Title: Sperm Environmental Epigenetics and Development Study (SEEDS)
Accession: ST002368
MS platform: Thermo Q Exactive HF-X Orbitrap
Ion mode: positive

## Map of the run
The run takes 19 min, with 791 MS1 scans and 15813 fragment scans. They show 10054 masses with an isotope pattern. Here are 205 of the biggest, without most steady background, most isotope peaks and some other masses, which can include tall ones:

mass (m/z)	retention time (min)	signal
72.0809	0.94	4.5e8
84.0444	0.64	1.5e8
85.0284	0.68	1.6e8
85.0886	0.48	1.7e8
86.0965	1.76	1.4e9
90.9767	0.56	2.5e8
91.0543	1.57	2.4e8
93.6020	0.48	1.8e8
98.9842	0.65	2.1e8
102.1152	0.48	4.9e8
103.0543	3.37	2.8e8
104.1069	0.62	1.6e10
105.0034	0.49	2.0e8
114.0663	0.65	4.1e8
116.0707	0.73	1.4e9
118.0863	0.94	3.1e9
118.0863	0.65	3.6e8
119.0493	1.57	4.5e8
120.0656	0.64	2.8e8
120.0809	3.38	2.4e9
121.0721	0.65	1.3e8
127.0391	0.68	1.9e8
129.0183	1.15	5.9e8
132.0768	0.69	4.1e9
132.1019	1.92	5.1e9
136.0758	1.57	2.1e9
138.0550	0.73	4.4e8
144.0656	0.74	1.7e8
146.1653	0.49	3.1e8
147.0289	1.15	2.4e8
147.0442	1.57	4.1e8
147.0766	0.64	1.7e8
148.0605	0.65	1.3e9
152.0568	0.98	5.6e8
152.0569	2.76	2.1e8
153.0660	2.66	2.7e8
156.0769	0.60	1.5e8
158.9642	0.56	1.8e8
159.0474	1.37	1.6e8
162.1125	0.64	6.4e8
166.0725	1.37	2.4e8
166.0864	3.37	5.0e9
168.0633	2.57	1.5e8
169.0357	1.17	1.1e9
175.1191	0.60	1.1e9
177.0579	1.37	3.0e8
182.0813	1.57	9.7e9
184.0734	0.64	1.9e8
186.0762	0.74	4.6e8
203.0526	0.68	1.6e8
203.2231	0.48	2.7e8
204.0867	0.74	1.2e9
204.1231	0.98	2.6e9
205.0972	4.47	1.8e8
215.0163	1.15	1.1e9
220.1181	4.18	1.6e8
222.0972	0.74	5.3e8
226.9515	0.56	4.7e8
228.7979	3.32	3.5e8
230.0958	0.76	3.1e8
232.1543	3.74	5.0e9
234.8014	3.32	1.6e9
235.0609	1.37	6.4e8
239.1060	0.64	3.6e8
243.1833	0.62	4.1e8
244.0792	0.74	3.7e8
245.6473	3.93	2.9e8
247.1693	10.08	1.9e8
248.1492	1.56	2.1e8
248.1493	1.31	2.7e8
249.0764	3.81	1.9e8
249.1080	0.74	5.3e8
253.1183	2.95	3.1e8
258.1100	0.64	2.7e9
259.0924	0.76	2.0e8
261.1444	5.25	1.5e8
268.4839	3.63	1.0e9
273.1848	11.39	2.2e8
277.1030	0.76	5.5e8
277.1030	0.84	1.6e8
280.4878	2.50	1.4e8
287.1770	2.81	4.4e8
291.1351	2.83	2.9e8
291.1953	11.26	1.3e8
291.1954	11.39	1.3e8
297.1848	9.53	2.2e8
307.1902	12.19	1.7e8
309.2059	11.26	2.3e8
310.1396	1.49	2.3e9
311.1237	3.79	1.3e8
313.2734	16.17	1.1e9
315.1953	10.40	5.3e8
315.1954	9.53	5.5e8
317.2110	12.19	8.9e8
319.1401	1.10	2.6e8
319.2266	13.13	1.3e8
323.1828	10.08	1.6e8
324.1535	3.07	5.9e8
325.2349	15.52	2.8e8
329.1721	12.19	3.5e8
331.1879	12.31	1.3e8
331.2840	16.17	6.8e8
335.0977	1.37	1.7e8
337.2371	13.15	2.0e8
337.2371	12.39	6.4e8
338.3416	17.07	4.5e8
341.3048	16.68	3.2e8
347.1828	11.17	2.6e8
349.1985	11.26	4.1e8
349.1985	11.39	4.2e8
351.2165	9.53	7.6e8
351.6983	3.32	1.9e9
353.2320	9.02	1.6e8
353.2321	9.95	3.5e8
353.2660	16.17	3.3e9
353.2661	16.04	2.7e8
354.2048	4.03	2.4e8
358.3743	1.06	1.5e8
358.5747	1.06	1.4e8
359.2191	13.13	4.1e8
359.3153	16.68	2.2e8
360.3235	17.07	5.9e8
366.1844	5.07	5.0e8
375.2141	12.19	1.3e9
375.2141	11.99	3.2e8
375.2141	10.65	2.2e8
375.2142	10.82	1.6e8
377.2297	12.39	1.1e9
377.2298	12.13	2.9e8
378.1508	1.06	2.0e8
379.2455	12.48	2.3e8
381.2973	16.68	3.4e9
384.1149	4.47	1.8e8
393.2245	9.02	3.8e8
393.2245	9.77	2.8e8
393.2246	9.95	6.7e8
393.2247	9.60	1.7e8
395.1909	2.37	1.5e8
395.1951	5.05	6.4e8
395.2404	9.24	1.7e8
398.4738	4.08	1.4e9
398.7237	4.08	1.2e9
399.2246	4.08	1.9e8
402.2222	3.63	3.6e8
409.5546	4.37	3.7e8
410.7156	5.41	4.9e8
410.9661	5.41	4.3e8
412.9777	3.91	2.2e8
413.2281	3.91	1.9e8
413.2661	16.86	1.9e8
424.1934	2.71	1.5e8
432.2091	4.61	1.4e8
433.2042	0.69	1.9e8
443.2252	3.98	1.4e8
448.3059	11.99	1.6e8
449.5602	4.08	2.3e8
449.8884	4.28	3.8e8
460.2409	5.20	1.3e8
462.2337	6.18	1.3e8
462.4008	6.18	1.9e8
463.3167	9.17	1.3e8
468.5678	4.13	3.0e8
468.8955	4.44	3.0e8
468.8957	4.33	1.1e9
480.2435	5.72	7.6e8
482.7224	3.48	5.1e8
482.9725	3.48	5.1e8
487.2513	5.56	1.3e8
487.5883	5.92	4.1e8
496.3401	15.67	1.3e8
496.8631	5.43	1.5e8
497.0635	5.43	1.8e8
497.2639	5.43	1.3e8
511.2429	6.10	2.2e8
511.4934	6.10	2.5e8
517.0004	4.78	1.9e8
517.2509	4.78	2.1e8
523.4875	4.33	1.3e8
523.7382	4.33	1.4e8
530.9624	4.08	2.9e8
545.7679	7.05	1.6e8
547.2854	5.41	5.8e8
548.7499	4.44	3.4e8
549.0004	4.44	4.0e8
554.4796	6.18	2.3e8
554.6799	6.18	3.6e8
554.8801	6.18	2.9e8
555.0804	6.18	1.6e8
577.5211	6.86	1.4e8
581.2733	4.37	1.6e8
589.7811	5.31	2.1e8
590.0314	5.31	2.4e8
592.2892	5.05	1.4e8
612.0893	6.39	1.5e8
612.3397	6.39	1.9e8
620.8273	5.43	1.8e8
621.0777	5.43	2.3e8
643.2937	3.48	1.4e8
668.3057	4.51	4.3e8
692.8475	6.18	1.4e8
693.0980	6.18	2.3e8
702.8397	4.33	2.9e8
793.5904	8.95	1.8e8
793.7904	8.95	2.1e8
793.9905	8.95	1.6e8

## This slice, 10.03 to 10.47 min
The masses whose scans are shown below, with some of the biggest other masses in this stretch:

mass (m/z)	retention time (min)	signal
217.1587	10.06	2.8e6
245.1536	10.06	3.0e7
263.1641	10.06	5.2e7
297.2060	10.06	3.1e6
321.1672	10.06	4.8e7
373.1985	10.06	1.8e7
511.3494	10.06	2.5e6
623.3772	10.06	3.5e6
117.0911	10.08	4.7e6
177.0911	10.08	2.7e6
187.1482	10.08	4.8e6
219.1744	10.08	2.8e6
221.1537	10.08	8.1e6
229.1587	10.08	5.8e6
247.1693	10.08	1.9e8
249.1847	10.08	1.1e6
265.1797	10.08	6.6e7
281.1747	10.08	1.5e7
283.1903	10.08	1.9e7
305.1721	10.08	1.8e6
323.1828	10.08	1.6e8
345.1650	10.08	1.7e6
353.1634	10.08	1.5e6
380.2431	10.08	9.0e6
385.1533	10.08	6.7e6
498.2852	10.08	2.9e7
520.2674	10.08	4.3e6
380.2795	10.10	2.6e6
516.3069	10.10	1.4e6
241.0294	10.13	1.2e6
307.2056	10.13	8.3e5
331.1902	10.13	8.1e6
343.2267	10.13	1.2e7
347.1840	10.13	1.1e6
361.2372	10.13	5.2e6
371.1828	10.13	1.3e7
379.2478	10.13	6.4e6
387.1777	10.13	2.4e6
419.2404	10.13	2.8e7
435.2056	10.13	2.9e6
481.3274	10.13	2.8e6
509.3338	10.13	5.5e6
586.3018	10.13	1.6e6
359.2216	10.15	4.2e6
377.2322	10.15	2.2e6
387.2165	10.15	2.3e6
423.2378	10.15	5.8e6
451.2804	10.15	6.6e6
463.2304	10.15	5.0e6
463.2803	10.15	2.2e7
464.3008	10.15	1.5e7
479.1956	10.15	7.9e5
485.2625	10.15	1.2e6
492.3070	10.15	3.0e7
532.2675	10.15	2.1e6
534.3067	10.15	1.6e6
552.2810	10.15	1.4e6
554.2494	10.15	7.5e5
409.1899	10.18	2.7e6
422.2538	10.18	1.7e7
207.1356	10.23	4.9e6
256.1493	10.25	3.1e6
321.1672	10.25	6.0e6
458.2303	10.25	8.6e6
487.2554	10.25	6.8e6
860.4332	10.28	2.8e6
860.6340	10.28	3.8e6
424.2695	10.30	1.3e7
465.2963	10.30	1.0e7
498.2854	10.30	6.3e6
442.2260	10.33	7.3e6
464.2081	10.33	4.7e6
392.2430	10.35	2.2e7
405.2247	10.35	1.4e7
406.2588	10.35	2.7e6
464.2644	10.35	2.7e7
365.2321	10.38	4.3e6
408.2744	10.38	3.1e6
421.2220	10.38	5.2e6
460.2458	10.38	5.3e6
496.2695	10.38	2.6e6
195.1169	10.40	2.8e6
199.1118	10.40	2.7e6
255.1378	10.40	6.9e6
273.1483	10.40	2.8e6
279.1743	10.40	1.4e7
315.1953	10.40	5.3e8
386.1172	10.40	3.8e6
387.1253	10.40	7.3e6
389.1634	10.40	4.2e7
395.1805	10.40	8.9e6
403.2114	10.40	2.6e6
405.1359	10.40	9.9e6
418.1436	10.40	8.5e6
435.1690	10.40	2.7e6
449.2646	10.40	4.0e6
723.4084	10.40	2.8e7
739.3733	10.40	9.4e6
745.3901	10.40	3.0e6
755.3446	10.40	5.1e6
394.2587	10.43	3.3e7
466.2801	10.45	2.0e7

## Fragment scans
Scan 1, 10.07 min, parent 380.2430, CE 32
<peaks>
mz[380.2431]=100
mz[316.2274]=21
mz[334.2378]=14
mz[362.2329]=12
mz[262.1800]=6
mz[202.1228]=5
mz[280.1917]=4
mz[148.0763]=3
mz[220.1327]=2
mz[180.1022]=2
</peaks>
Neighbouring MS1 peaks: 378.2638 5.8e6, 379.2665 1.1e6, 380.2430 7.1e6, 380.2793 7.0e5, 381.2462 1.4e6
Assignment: The ion is C21H34NO5+.
Peaks: m/z 148.0763 C9H10NO+ | m/z 180.1022 C10H14NO2+ | m/z 202.1228 C13H16NO+ | m/z 220.1327 C13H18NO2+ | m/z 262.1800 C16H24NO2+ | m/z 280.1917 C16H26NO3+ | m/z 316.2274 C20H30NO2+ loss of CH2O2 + H2O | m/z 334.2378 C20H32NO3+ loss of CH2O2 | m/z 362.2329 C21H32NO4+ loss of H2O | m/z 380.2431 precursor

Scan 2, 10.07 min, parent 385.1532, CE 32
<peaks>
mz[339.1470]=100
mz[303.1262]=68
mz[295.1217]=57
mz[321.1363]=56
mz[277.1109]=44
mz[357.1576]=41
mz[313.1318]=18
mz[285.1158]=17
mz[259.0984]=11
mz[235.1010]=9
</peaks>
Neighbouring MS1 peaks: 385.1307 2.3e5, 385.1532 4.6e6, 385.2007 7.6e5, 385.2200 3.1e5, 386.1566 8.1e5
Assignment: Neutral losses: CO to 357.1576, CH2O2 to 339.1470, CH2O2 + H2O to 321.1363. Candidate ion formulas, none certain: C17H26N2O6P+, score 0.09. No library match.

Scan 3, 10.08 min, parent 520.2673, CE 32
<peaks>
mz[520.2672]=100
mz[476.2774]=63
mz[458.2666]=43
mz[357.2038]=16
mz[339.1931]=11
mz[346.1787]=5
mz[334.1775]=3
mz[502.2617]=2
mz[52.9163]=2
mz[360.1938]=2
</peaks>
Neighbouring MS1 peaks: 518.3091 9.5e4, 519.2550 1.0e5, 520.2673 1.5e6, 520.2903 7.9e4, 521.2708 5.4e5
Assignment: Ion C29H39NNaO6+, likely [M+Na]+ of C29H39NO6; structure open.
Peaks: m/z 339.1931 C20H28NaO3+ | m/z 346.1787 C21H25NNaO2+ | m/z 357.2038 C20H30NaO4+ | m/z 458.2666 C28H37NNaO3+ loss of CH2O3 | m/z 476.2774 C28H39NNaO4+ loss of CO2 | m/z 520.2672 precursor

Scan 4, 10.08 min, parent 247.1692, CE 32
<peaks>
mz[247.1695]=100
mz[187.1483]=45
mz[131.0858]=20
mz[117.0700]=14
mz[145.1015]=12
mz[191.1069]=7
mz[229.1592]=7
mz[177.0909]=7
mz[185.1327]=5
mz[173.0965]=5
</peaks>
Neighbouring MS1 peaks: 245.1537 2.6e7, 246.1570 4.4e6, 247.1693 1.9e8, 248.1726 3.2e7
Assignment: The ion is C16H23O2+.
Peaks: m/z 117.0700 C9H9+ | m/z 131.0858 C10H11+ | m/z 145.1015 C11H13+ | m/z 173.0965 C12H13O+ loss of C4H10O | m/z 177.0909 C11H13O2+ loss of C5H10 | m/z 185.1327 C14H17+ loss of C2H6O2 | m/z 187.1483 C14H19+ loss of C2H4O2 | m/z 191.1069 C12H15O2+ loss of C4H8 | m/z 229.1592 C16H21O+ loss of H2O | m/z 247.1695 precursor

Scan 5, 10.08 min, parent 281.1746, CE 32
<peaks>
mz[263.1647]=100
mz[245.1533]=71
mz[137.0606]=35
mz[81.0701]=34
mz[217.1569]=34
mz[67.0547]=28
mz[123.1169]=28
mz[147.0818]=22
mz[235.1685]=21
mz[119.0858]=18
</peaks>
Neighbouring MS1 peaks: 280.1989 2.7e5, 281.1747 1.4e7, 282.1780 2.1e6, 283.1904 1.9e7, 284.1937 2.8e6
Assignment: Ion C16H25O4+, likely [M+H]+ of C16H24O4; structure open.
Peaks: m/z 67.0547 C5H7+ | m/z 81.0701 C6H9+ | m/z 119.0858 C9H11+ | m/z 123.1169 C9H15+ | m/z 137.0606 C8H9O2+ | m/z 235.1685 C15H23O2+ loss of CH2O2 | m/z 245.1533 C16H21O2+ loss of 2 H2O | m/z 263.1647 C16H23O3+ loss of H2O
Structure candidates, most likely first: CC1CCCC=CC2CC(O)CC2C(O)C=CC(=O)O1 as [M+H]+ 31% | Tetranor-PGE1, CCCCCC(O)C=CC1C(O)CC(=O)C1CCC(=O)O as [M+H-H2O]+ 4% | none of these 65%

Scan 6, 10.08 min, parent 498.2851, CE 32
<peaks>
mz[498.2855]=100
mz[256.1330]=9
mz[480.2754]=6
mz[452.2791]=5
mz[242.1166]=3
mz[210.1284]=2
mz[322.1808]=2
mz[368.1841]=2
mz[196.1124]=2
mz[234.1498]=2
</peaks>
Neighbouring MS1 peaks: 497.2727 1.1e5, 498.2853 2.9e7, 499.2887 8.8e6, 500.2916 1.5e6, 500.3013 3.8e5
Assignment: Elutes with scan 3, and the two masses fit one molecule, C29H39NO6, as [M+Na]+ there and [M+H]+ here. The ion is then C29H40NO6+.
Peaks: m/z 196.1124 C14H14N+ | m/z 210.1284 C15H16N+ | m/z 234.1498 C14H20NO2+ | m/z 256.1330 C16H18NO2+ | m/z 322.1808 C21H24NO2+ | m/z 452.2791 C28H38NO4+ loss of CH2O2 | m/z 480.2754 C29H38NO5+ loss of H2O | m/z 498.2855 precursor

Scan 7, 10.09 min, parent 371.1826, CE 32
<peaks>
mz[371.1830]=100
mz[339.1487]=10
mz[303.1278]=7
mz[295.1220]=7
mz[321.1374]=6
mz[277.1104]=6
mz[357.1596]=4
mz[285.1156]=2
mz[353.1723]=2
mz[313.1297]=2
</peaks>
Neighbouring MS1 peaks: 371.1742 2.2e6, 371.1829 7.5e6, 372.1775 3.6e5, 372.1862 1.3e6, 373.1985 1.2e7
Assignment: The ion is C20H28NaO5+. A better scan would help confirm this.

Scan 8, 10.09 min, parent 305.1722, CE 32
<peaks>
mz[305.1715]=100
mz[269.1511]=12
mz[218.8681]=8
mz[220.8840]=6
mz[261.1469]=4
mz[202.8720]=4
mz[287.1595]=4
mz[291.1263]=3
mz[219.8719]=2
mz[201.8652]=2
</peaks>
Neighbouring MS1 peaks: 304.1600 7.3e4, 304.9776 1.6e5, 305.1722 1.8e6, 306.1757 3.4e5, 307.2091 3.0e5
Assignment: Tentative composition C16H26NaO4+. This ion alone may not settle the call.

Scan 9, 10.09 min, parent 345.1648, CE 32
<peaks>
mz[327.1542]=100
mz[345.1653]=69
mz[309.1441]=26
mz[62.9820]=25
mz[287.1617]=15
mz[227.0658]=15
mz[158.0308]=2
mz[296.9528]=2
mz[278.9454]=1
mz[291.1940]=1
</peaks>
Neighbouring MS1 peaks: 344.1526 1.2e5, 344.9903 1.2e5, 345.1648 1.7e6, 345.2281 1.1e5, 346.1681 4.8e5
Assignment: Neutral losses: H2O to 327.1542, 2 H2O to 309.1441. Formula: undetermined. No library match.

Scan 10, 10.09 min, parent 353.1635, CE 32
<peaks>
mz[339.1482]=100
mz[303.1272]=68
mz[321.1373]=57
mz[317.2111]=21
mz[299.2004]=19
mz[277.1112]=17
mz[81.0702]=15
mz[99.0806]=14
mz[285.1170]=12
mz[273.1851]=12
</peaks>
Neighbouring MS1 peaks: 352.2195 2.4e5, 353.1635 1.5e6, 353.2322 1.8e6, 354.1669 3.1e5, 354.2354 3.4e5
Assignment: Neutral losses: CH4O to 321.1373. By mass alone: 99.0806 C6H11O+, 81.0702 C6H9+. Formula: undetermined. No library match. The spectrum may be mixed.

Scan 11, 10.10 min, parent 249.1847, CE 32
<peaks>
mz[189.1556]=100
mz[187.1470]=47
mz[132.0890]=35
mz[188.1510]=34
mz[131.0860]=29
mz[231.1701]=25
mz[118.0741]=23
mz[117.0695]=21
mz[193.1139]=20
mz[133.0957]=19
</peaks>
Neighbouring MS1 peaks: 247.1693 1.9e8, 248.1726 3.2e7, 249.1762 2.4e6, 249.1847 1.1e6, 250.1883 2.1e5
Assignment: By mass alone: 131.0860 C10H11+, 117.0695 C9H9+. Formula: undetermined. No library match. The spectrum may be mixed.

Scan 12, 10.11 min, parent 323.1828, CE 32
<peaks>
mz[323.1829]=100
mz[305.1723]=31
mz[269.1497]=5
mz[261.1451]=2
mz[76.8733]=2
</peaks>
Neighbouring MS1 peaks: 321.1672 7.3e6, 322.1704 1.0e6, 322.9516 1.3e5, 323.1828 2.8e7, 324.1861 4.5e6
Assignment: Tentative composition C16H28NaO5+.
Peaks: m/z 305.1723 C16H26NaO4+ loss of H2O | m/z 323.1829 precursor
Structure candidates for C16H28O5 [M+Na]+, most likely first: Tetranor-PGF1alpha, CCCCCC(O)C=CC1C(O)CC(O)C1CCC(=O)O 38% | none of these 62%

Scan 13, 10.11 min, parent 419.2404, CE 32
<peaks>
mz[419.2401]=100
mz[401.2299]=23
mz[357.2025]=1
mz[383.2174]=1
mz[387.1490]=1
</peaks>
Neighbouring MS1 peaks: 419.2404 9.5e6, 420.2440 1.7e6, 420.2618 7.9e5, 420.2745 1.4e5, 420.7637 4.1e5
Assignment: Ion C22H36NaO6+, likely [M+Na]+ of C22H36O6; structure open. Class: Fatty Acyls.
Peaks: m/z 401.2299 C22H34NaO5+ loss of H2O | m/z 419.2401 precursor
Structure candidates for C22H36O6 [M+Na]+, most likely first: CCCCCC1(C=CC2C(O)CC(O)C2CC=CCCCC(=O)O)OCCO1 11% | CC(O)CCC(C)(C)C(O)C=CC1C(O)CC(=O)C1CC=CCCCC(=O)O 6% | 16,16-dimethyl-6-keto Prostaglandin E1, CCCCC(C)(C)C(O)C=CC1C(O)CC(=O)C1CC(=O)CCCCC(=O)O 5% | CCCCCC(O)C=CC1C(O)CC(=O)C1CC=CCCCC(=O)OCCO (in silico) 3% | none of these 75%

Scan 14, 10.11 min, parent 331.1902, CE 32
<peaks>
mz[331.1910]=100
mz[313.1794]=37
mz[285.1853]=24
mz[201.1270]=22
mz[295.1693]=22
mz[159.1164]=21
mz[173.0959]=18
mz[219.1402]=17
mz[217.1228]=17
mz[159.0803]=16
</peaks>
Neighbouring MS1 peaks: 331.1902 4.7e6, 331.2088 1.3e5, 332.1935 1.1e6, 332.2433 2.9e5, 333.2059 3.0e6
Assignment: The ion is C20H27O4+.
Peaks: m/z 159.0803 C11H11O+ | m/z 159.1164 C12H15+ | m/z 173.0959 C12H13O+ | m/z 201.1270 C14H17O+ | m/z 217.1228 C14H17O2+ | m/z 285.1853 C19H25O2+ loss of CH2O2 | m/z 295.1693 C20H23O2+ loss of 2 H2O | m/z 313.1794 C20H25O3+ loss of H2O | m/z 331.1910 precursor

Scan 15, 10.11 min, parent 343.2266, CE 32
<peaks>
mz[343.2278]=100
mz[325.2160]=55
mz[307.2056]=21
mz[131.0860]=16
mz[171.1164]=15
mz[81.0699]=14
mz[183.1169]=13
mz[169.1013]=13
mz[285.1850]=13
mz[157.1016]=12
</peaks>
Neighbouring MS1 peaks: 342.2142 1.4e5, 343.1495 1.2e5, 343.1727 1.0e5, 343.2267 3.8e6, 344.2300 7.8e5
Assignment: The ion is C22H31O3+.
Peaks: m/z 81.0699 C6H9+ | m/z 131.0860 C10H11+ | m/z 157.1016 C12H13+ | m/z 169.1013 C13H13+ | m/z 171.1164 C13H15+ | m/z 183.1169 C14H15+ | m/z 285.1850 C19H25O2+ loss of C3H6O | m/z 307.2056 C22H27O+ loss of 2 H2O | m/z 325.2160 C22H29O2+ loss of H2O | m/z 343.2278 precursor

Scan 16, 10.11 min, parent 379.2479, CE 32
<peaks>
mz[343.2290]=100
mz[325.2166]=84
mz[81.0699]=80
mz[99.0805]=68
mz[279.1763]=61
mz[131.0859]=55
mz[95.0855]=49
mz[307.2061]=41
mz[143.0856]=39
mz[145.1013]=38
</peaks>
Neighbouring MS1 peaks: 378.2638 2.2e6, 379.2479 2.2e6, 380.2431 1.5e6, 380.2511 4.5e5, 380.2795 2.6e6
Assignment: The ion is C22H35O5+.
Peaks: m/z 81.0699 C6H9+ | m/z 95.0855 C7H11+ | m/z 99.0805 C6H11O+ | m/z 131.0859 C10H11+ | m/z 143.0856 C11H11+ | m/z 145.1013 C11H13+ | m/z 307.2061 C22H27O+ | m/z 325.2166 C22H29O2+ loss of 3 H2O

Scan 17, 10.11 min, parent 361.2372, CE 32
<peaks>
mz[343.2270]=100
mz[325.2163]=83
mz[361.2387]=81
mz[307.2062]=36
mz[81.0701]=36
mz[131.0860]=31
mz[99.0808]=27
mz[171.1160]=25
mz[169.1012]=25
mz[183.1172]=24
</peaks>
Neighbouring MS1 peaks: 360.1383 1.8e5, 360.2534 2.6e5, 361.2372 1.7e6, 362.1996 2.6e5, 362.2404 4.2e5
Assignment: The ion is C22H33O4+.
Peaks: m/z 81.0701 C6H9+ | m/z 99.0808 C6H11O+ | m/z 131.0860 C10H11+ | m/z 169.1012 C13H13+ | m/z 183.1172 C14H15+ | m/z 307.2062 C22H27O+ loss of 3 H2O | m/z 325.2163 C22H29O2+ loss of 2 H2O | m/z 343.2270 C22H31O3+ loss of H2O | m/z 361.2387 precursor

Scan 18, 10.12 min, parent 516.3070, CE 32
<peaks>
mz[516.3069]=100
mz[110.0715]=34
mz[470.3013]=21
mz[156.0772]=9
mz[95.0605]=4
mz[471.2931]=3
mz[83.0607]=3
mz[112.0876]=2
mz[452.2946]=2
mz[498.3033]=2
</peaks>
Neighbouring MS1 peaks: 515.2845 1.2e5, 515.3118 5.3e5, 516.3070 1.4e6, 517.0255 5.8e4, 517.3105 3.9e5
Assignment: Neutral losses: CH2O2 to 470.3013. Candidate ion formulas, none certain: C28H42N3O6+, score 0.81. If right, neutral C28H41N3O6, [M+H]+. Under C28H42N3O6+: fragment formulas: 470.3013 C27H40N3O4+, 156.0772 C6H10N3O2+, 112.0876 C5H10N3+, 110.0715 C5H8N3+, 95.0605 C5H7N2+, 83.0607 C4H7N2+. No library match. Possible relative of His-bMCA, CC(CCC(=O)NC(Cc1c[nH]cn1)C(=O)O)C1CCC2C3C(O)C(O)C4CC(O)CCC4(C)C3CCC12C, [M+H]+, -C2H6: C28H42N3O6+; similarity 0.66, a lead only.

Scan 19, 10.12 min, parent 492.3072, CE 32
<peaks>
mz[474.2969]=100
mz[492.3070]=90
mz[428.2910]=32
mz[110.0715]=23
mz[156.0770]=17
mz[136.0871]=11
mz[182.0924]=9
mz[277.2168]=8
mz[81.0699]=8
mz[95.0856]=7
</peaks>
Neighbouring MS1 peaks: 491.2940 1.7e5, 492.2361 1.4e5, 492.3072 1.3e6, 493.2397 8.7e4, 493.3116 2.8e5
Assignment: The ion is C26H42N3O6+.
Peaks: m/z 81.0699 C6H9+ | m/z 95.0856 C7H11+ | m/z 110.0715 C5H8N3+ | m/z 136.0871 C7H10N3+ | m/z 156.0770 C6H10N3O2+ | m/z 182.0924 C8H12N3O2+ | m/z 277.2168 C18H29O2+ | m/z 428.2910 C25H38N3O3+ loss of CH2O2 + H2O | m/z 474.2969 C26H40N3O5+ loss of H2O | m/z 492.3070 precursor

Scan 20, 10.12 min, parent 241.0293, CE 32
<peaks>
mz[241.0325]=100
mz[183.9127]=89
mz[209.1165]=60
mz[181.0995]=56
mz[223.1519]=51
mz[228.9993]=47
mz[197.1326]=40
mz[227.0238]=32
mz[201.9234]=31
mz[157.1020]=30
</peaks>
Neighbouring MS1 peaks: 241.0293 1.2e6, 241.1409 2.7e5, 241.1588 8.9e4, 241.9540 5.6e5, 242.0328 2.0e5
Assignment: The ion is C12H10NaO2S+. This ion alone may not settle the call. Some main peaks are unassigned, so the spectrum may be mixed.

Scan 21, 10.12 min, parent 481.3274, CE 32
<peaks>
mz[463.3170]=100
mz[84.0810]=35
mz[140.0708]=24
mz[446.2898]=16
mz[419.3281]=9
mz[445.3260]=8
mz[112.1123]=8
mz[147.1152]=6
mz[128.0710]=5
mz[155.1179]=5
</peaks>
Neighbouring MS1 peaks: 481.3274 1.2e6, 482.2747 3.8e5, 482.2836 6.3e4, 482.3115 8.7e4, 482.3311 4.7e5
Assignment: The ion is C26H45N2O6+.
Peaks: m/z 84.0810 C5H10N+ | m/z 112.1123 C7H14N+ | m/z 128.0710 C6H10NO2+ | m/z 140.0708 C7H10NO2+ | m/z 155.1179 C8H15N2O+ | m/z 419.3281 C25H43N2O3+ loss of CH2O3 | m/z 446.2898 C26H40NO5+ loss of H2O + NH3 | m/z 463.3170 C26H43N2O5+ loss of H2O

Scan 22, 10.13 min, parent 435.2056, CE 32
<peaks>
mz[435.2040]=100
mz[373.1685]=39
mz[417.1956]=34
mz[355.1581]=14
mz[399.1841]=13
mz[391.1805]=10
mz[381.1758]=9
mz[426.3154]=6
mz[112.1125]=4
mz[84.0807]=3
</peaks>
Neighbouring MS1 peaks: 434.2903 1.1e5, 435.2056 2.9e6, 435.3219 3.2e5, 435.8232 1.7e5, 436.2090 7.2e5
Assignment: Neutral losses: H2O to 417.1956, 2 H2O to 399.1841. By mass alone: 112.1125 C7H14N+, 84.0807 C5H10N+. Candidate ion formulas, none certain: C21H31N4O4S+, score 0.42; C15H32N4NaO9+, score 0.10. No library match.

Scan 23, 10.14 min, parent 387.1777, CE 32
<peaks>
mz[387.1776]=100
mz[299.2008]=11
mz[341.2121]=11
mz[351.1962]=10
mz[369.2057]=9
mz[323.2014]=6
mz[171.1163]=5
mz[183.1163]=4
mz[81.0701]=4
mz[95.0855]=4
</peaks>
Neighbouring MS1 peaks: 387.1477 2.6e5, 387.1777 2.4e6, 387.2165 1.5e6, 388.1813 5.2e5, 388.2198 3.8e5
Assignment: Tentative composition C20H28NaO6+.
Peaks: m/z 81.0701 C6H9+ | m/z 95.0855 C7H11+ | m/z 171.1163 C13H15+ | m/z 183.1163 C14H15+ | m/z 387.1776 precursor

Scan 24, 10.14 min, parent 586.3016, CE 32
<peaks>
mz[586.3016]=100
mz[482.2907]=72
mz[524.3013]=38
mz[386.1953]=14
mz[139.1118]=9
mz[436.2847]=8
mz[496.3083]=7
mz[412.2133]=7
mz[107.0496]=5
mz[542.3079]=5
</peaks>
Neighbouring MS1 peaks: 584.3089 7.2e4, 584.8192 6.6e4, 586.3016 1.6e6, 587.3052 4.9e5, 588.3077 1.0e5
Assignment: By mass alone: 139.1118 C9H15O+, 107.0496 C7H7O+. Formula: undetermined. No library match.

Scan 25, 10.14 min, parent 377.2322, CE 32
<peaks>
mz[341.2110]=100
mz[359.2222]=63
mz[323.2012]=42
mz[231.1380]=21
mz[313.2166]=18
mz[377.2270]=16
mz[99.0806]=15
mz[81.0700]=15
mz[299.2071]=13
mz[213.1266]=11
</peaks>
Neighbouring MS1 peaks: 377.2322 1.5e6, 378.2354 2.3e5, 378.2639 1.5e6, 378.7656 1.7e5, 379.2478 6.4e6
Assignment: Ion C22H33O5+, likely [M+H]+ of C22H32O5; structure open.
Peaks: m/z 81.0700 C6H9+ | m/z 99.0806 C6H11O+ | m/z 231.1380 C15H19O2+ | m/z 313.2166 C21H29O2+ loss of CH2O2 + H2O | m/z 323.2012 C22H27O2+ loss of 3 H2O | m/z 341.2110 C22H29O3+ loss of 2 H2O | m/z 359.2222 C22H31O4+ loss of H2O

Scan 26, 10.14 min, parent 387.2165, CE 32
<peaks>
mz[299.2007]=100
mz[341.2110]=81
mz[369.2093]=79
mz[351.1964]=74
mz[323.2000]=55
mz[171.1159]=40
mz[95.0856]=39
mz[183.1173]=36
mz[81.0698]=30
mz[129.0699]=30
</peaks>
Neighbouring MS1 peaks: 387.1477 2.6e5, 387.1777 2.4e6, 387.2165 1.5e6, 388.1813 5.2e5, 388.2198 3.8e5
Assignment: Tentative composition C23H31O5+. The spectrum may be mixed.
Peaks: m/z 81.0698 C6H9+ | m/z 95.0856 C7H11+ | m/z 129.0699 C10H9+ | m/z 183.1173 C14H15+ | m/z 299.2007 C20H27O2+ loss of C3H4O3 | m/z 323.2000 C22H27O2+ loss of CH2O2 + H2O | m/z 341.2110 C22H29O3+ loss of CH2O2 | m/z 351.1964 C23H27O3+ loss of 2 H2O
Structure candidates for C23H30O5 [M+H]+, most likely first: Hyrcanogenin, CC12CCC3C(CCC4=CC(O)CCC43C=O)C1(O)CCC2C1=CC(=O)OC1 26% | CC12CCC3C(CCC4CC(O)C(O)CC43C=O)C1=CCC2C1=CC(=O)OC1 9% | CC12CCC3C(CCC4(O)CC(O)CCC34C=O)C1=CCC2C1=CC(=O)OC1 4% | none of these 61%

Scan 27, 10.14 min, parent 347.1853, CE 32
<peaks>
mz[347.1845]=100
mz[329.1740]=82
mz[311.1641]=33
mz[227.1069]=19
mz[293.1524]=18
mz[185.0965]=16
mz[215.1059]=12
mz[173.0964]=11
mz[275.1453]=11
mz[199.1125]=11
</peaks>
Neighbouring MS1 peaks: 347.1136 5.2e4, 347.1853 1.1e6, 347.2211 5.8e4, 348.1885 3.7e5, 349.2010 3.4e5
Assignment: The ion is C20H27O5+.
Peaks: m/z 173.0964 C12H13O+ | m/z 185.0965 C13H13O+ | m/z 199.1125 C14H15O+ | m/z 227.1069 C15H15O2+ | m/z 311.1641 C20H23O3+ loss of 2 H2O | m/z 329.1740 C20H25O4+ loss of H2O | m/z 347.1845 precursor

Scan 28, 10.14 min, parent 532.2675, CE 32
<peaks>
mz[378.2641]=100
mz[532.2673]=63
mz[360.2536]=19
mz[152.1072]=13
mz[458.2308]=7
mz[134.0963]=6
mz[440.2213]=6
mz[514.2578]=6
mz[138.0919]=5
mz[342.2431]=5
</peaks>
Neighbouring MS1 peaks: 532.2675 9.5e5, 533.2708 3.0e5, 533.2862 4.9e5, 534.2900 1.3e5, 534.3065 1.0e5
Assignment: Level 4: C25H42NO9P | [M+H]+.
Peaks: m/z 134.0963 C9H12N+ | m/z 138.0919 C8H12NO+ | m/z 152.1072 C9H14NO+ | m/z 342.2431 C22H32NO2+ | m/z 360.2536 C22H34NO3+ | m/z 378.2641 C22H36NO4+ | m/z 440.2213 C22H35NO6P+ loss of C3H8O3 | m/z 458.2308 C22H37NO7P+ loss of C3H6O2 | m/z 514.2578 C25H41NO8P+ loss of H2O | m/z 532.2673 precursor

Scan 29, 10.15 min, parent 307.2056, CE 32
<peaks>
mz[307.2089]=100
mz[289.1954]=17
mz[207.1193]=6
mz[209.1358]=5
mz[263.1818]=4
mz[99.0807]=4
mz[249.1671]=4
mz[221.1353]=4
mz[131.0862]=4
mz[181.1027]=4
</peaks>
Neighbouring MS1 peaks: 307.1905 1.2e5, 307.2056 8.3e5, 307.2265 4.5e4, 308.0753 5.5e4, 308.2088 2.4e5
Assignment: Elutes with scan 15, whose fragments include this mass, so it may be a piece formed before the scan. Without that clue: Neutral losses: H2O to 289.1954. By mass alone: 131.0862 C10H11+, 99.0807 C6H11O+. Formula: undetermined. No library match.

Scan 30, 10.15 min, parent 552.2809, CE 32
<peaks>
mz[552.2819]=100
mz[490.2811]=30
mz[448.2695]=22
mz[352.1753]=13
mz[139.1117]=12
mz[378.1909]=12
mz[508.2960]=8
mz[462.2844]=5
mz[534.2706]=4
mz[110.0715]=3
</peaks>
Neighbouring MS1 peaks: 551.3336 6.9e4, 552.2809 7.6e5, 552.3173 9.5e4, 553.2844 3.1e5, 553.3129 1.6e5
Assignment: Neutral losses: H2O to 534.2706. By mass alone: 139.1117 C9H15O+, 110.0715 C5H8N3+. Candidate ion formulas, none certain: C29H38N5O6+, score 0.09. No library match.

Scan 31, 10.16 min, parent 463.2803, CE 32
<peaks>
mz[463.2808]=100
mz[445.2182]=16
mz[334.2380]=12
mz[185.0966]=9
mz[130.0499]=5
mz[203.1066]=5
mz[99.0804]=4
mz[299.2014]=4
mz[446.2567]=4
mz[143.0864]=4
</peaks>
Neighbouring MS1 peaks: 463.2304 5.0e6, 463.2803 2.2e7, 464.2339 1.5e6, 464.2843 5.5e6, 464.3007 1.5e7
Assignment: Tentative composition C25H39N2O6+. This ion alone may not settle the call.
Peaks: m/z 99.0804 C6H11O+ | m/z 130.0499 C5H8NO3+ | m/z 143.0864 C11H11+ | m/z 185.0966 C13H13O+ | m/z 203.1066 C13H15O2+ | m/z 299.2014 C20H27O2+ | m/z 334.2380 C20H32NO3+ | m/z 463.2808 precursor

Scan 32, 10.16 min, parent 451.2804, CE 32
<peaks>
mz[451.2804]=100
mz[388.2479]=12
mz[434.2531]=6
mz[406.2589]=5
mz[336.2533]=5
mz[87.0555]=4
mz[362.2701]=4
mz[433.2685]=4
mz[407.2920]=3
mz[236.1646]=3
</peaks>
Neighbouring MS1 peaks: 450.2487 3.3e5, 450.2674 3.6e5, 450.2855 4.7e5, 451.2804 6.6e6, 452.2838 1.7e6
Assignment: Ion C24H39N2O6+, likely [M+H]+ of C24H38N2O6; structure open.
Peaks: m/z 87.0555 C3H7N2O+ | m/z 236.1646 C14H22NO2+ | m/z 336.2533 C20H34NO3+ | m/z 362.2701 C22H36NO3+ loss of C2H3NO3 | m/z 388.2479 C23H34NO4+ loss of CH5NO2 | m/z 406.2589 C23H36NO5+ loss of CH3NO | m/z 407.2920 C23H39N2O4+ loss of CO2 | m/z 434.2531 C24H36NO6+ loss of NH3 | m/z 451.2804 precursor
Structure candidates for C24H38N2O6 [M+H]+, most likely first: CCCCCC(=O)C=CC1CCC(=O)C1CCCCCCC(=O)NC(CC(N)=O)C(=O)O (in silico) 14% | none of these 86%

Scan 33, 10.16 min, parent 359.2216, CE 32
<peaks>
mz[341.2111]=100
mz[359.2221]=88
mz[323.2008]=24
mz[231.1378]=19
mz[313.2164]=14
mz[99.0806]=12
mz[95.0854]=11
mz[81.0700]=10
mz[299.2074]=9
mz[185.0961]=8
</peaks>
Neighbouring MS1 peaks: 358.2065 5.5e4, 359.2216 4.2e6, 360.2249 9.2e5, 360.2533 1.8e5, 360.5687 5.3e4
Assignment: Appears at about the same time as scan 25, and together they fit one molecule, C22H32O5, as [M+H]+ there and [M+H-H2O]+ here. The ion is then C22H31O4+.
Peaks: m/z 81.0700 C6H9+ | m/z 95.0854 C7H11+ | m/z 99.0806 C6H11O+ | m/z 185.0961 C13H13O+ | m/z 231.1378 C15H19O2+ | m/z 313.2164 C21H29O2+ loss of CH2O2 | m/z 323.2008 C22H27O2+ loss of 2 H2O | m/z 341.2111 C22H29O3+ loss of H2O | m/z 359.2221 precursor

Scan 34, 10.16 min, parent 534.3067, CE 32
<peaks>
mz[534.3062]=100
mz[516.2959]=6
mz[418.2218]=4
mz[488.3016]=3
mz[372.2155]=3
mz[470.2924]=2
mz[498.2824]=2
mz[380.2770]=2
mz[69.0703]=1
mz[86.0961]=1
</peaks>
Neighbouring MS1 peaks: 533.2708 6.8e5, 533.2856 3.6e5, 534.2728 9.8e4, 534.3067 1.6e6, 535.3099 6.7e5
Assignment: The ion is C29H44NO8+.
Peaks: m/z 69.0703 C5H9+ | m/z 86.0961 C5H12N+ | m/z 372.2155 C19H32O7+• | m/z 418.2218 C23H32NO6+ | m/z 488.3016 C28H42NO6+ loss of CH2O2 | m/z 516.2959 C29H42NO7+ loss of H2O | m/z 534.3062 precursor

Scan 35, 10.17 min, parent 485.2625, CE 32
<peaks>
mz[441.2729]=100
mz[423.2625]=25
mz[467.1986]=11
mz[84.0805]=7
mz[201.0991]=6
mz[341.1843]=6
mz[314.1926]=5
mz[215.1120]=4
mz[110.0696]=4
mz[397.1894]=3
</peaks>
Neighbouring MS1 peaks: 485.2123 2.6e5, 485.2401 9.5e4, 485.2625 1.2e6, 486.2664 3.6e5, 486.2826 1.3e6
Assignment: Neutral losses: CO2 to 441.2729. By mass alone: 84.0805 C5H10N+. Formula: undetermined. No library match.

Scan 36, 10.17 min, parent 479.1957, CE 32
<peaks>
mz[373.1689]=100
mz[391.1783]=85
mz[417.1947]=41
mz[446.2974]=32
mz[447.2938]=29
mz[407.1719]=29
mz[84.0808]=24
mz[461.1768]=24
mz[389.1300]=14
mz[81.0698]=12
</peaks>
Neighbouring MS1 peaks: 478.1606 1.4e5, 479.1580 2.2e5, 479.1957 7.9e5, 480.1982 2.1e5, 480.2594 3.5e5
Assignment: By mass alone: 84.0808 C5H10N+, 81.0698 C6H9+. Possible markers: 84.0808 (lysine or pipecolate immonium). Formula: undetermined. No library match.

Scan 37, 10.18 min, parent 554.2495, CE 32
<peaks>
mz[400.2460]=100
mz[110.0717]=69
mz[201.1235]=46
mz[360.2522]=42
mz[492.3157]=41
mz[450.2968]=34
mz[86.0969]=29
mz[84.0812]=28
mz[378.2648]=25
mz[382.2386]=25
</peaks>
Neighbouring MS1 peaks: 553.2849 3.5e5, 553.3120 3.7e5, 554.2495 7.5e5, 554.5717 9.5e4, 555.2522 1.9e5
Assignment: Comes out with scan 28, and together they fit one molecule, C25H42NO9P, as [M+H]+ there and [M+Na]+ here. Without that clue: By mass alone: 110.0717 C5H8N3+, 86.0969 C5H12N+, 84.0812 C5H10N+. Possible markers: 110.0717 (histidine immonium), 86.0969 (leucine or isoleucine immonium), 84.0812 (lysine or pipecolate immonium). Formula: undetermined. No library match.

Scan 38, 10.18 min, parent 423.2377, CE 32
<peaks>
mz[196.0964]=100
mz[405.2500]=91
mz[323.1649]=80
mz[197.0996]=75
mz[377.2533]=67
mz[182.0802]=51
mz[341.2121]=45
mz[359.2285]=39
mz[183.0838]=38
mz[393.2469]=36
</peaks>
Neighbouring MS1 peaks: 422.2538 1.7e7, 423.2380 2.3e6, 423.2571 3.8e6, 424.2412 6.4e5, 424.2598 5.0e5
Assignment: Tentative composition C23H35O7+. A better scan would help confirm this. The spectrum may be mixed.

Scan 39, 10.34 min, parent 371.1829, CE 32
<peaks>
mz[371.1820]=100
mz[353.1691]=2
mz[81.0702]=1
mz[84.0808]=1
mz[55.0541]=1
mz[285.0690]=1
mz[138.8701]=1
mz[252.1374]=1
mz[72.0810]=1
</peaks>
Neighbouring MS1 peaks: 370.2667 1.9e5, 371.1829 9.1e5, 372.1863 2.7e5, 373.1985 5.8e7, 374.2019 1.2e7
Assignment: By mass alone: 84.0808 C5H10N+, 81.0702 C6H9+, 72.0810 C4H10N+, 55.0541 C4H7+. Possible markers: 84.0808 (lysine or pipecolate immonium). Formula: undetermined. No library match.

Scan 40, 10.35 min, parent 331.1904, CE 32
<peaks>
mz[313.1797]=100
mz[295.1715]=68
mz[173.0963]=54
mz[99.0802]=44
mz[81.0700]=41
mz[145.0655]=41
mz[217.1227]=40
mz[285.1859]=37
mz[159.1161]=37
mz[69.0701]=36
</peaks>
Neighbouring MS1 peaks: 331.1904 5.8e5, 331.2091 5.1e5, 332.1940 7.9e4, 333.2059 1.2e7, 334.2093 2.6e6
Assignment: Neutral losses: H2O to 313.1797, CH2O2 to 285.1859. By mass alone: 99.0802 C6H11O+, 81.0700 C6H9+, 69.0701 C5H9+. Formula: undetermined. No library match.

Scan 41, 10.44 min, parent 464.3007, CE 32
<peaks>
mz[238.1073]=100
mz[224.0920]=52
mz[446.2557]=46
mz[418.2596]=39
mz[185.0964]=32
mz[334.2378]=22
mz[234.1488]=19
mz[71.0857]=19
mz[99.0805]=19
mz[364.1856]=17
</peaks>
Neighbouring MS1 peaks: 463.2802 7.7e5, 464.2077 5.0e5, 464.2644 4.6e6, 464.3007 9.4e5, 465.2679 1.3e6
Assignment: Tentative composition C26H42NO6+. The spectrum may be mixed.
Peaks: m/z 71.0857 C5H11+ | m/z 99.0805 C6H11O+ | m/z 185.0964 C13H13O+ | m/z 224.0920 C11H14NO4+ | m/z 234.1488 C14H20NO2+ | m/z 238.1073 C12H16NO4+ | m/z 334.2378 C20H32NO3+ | m/z 418.2596 C24H36NO5+ loss of C2H6O

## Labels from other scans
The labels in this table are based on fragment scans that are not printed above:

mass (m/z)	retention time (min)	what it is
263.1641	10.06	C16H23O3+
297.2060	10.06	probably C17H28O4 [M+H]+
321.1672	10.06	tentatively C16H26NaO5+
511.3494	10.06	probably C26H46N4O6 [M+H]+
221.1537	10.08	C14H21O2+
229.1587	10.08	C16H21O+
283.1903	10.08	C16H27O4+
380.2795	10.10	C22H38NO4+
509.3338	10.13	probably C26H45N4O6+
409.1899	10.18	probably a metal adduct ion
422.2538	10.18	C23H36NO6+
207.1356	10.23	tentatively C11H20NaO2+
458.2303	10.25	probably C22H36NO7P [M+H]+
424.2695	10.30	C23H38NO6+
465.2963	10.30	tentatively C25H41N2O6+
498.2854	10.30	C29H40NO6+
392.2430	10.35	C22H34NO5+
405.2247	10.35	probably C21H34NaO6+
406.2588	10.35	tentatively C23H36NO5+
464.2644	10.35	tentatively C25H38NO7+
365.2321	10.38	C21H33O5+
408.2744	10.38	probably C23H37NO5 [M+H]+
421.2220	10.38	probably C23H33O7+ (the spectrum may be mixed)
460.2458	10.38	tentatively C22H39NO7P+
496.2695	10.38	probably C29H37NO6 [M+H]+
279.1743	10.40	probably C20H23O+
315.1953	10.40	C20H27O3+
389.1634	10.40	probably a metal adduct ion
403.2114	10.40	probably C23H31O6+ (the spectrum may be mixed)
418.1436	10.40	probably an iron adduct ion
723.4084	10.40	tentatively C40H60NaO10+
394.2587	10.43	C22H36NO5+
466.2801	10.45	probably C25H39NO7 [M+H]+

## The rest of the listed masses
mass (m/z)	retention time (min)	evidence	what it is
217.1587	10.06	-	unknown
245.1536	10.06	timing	probably [M+H-2H2O]+ of the molecule that gives 281.1747 (C16H24O4)
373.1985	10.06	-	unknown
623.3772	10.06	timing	probably [2M+Na]+ of the molecule that gives 323.1828 (tentatively C16H28O5)
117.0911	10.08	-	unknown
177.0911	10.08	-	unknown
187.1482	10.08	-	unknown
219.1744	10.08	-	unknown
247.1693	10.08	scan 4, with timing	probably [M+H-2H2O]+ of the molecule that gives 283.1903 (C16H26O4)
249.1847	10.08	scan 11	unknown
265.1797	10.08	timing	probably [M+H-H2O]+ of the molecule that gives 283.1903 (C16H26O4)
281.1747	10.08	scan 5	probably C16H24O4 [M+H]+
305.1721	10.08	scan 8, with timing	C16H26NaO4+, probably an in-source fragment of the molecule that gives 323.1828 (tentatively C16H28O5)
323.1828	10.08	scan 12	tentatively C16H28NaO5+, which with 345.1650, 623.3772 and 305.1721 fits [M+Na]+ of C16H28O5
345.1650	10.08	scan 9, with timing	probably [M+2Na-H]+ of the molecule that gives 323.1828 (tentatively C16H28O5)
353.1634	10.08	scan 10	unknown
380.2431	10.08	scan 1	C21H34NO5+
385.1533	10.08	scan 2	unknown
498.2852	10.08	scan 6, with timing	probably [M+H]+ of the molecule that gives 520.2674 (C29H39NO6)
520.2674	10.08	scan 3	probably C29H39NO6 [M+Na]+
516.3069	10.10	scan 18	unknown
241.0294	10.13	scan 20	probably C12H10NaO2S+ (the spectrum may be mixed)
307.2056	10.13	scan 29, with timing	probably an in-source fragment of the molecule that gives 343.2267 (C22H31O3+)
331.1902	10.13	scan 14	C20H27O4+
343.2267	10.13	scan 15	C22H31O3+
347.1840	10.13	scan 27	C20H27O5+
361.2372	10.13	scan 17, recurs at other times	C22H33O4+ (perhaps background, or a peak's tail)
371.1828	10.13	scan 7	probably C20H28NaO5+
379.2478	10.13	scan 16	C22H35O5+
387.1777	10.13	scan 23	tentatively C20H28NaO6+
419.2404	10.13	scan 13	probably C22H36O6 [M+Na]+
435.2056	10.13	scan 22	unknown
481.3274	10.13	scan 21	C26H45N2O6+
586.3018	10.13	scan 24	unknown
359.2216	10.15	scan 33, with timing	probably [M+H-H2O]+ of the molecule that gives 377.2322 (C22H32O5)
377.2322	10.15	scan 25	probably C22H32O5 [M+H]+
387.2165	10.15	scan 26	tentatively C23H31O5+ (the spectrum may be mixed)
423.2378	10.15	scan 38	tentatively C23H35O7+ (the spectrum may be mixed)
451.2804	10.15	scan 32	probably C24H38N2O6 [M+H]+
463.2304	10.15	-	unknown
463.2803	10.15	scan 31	tentatively C25H39N2O6+
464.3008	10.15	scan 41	tentatively C26H42NO6+ (the spectrum may be mixed)
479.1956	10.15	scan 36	unknown
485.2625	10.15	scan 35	unknown
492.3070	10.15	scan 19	C26H42N3O6+
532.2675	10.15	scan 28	probably C25H42NO9P [M+H]+
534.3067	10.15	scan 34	C29H44NO8+
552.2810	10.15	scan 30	unknown
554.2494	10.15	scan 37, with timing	probably [M+Na]+ of the molecule that gives 532.2675 (C25H42NO9P)
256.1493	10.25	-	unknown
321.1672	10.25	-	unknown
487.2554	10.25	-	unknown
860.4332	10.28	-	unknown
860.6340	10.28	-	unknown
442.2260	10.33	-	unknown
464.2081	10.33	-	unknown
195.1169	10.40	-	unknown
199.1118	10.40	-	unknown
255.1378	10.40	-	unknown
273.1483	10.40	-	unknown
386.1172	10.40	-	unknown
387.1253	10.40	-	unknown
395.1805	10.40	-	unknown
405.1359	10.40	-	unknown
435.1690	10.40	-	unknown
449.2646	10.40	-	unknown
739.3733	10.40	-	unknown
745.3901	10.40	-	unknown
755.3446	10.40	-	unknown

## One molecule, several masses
- At 10.08 min, 2 masses probably come from one molecule, C16H24O4: 281.1747 [M+H]+ and 245.1536 [M+H-2H2O]+.
- At 10.08 min, 2 masses probably come from one molecule, C29H39NO6: 520.2674 [M+Na]+ and 498.2852 [M+H]+.
- At 10.08 min, 4 masses probably come from one molecule, C16H28O5: 323.1828 [M+Na]+, 345.1650 [M+2Na-H]+, 623.3772 [2M+Na]+ and 305.1721 fragment.
- At 10.08 min, 3 masses probably come from one molecule, C16H26O4: 283.1903 [M+H]+, 265.1797 [M+H-H2O]+ and 247.1693 [M+H-2H2O]+.
- At 10.15 min, 2 masses probably come from one molecule, C22H32O5: 377.2322 [M+H]+ and 359.2216 [M+H-H2O]+.
- At 10.15 min, 2 masses probably come from one molecule, C25H42NO9P: 532.2675 [M+H]+ and 554.2494 [M+Na]+.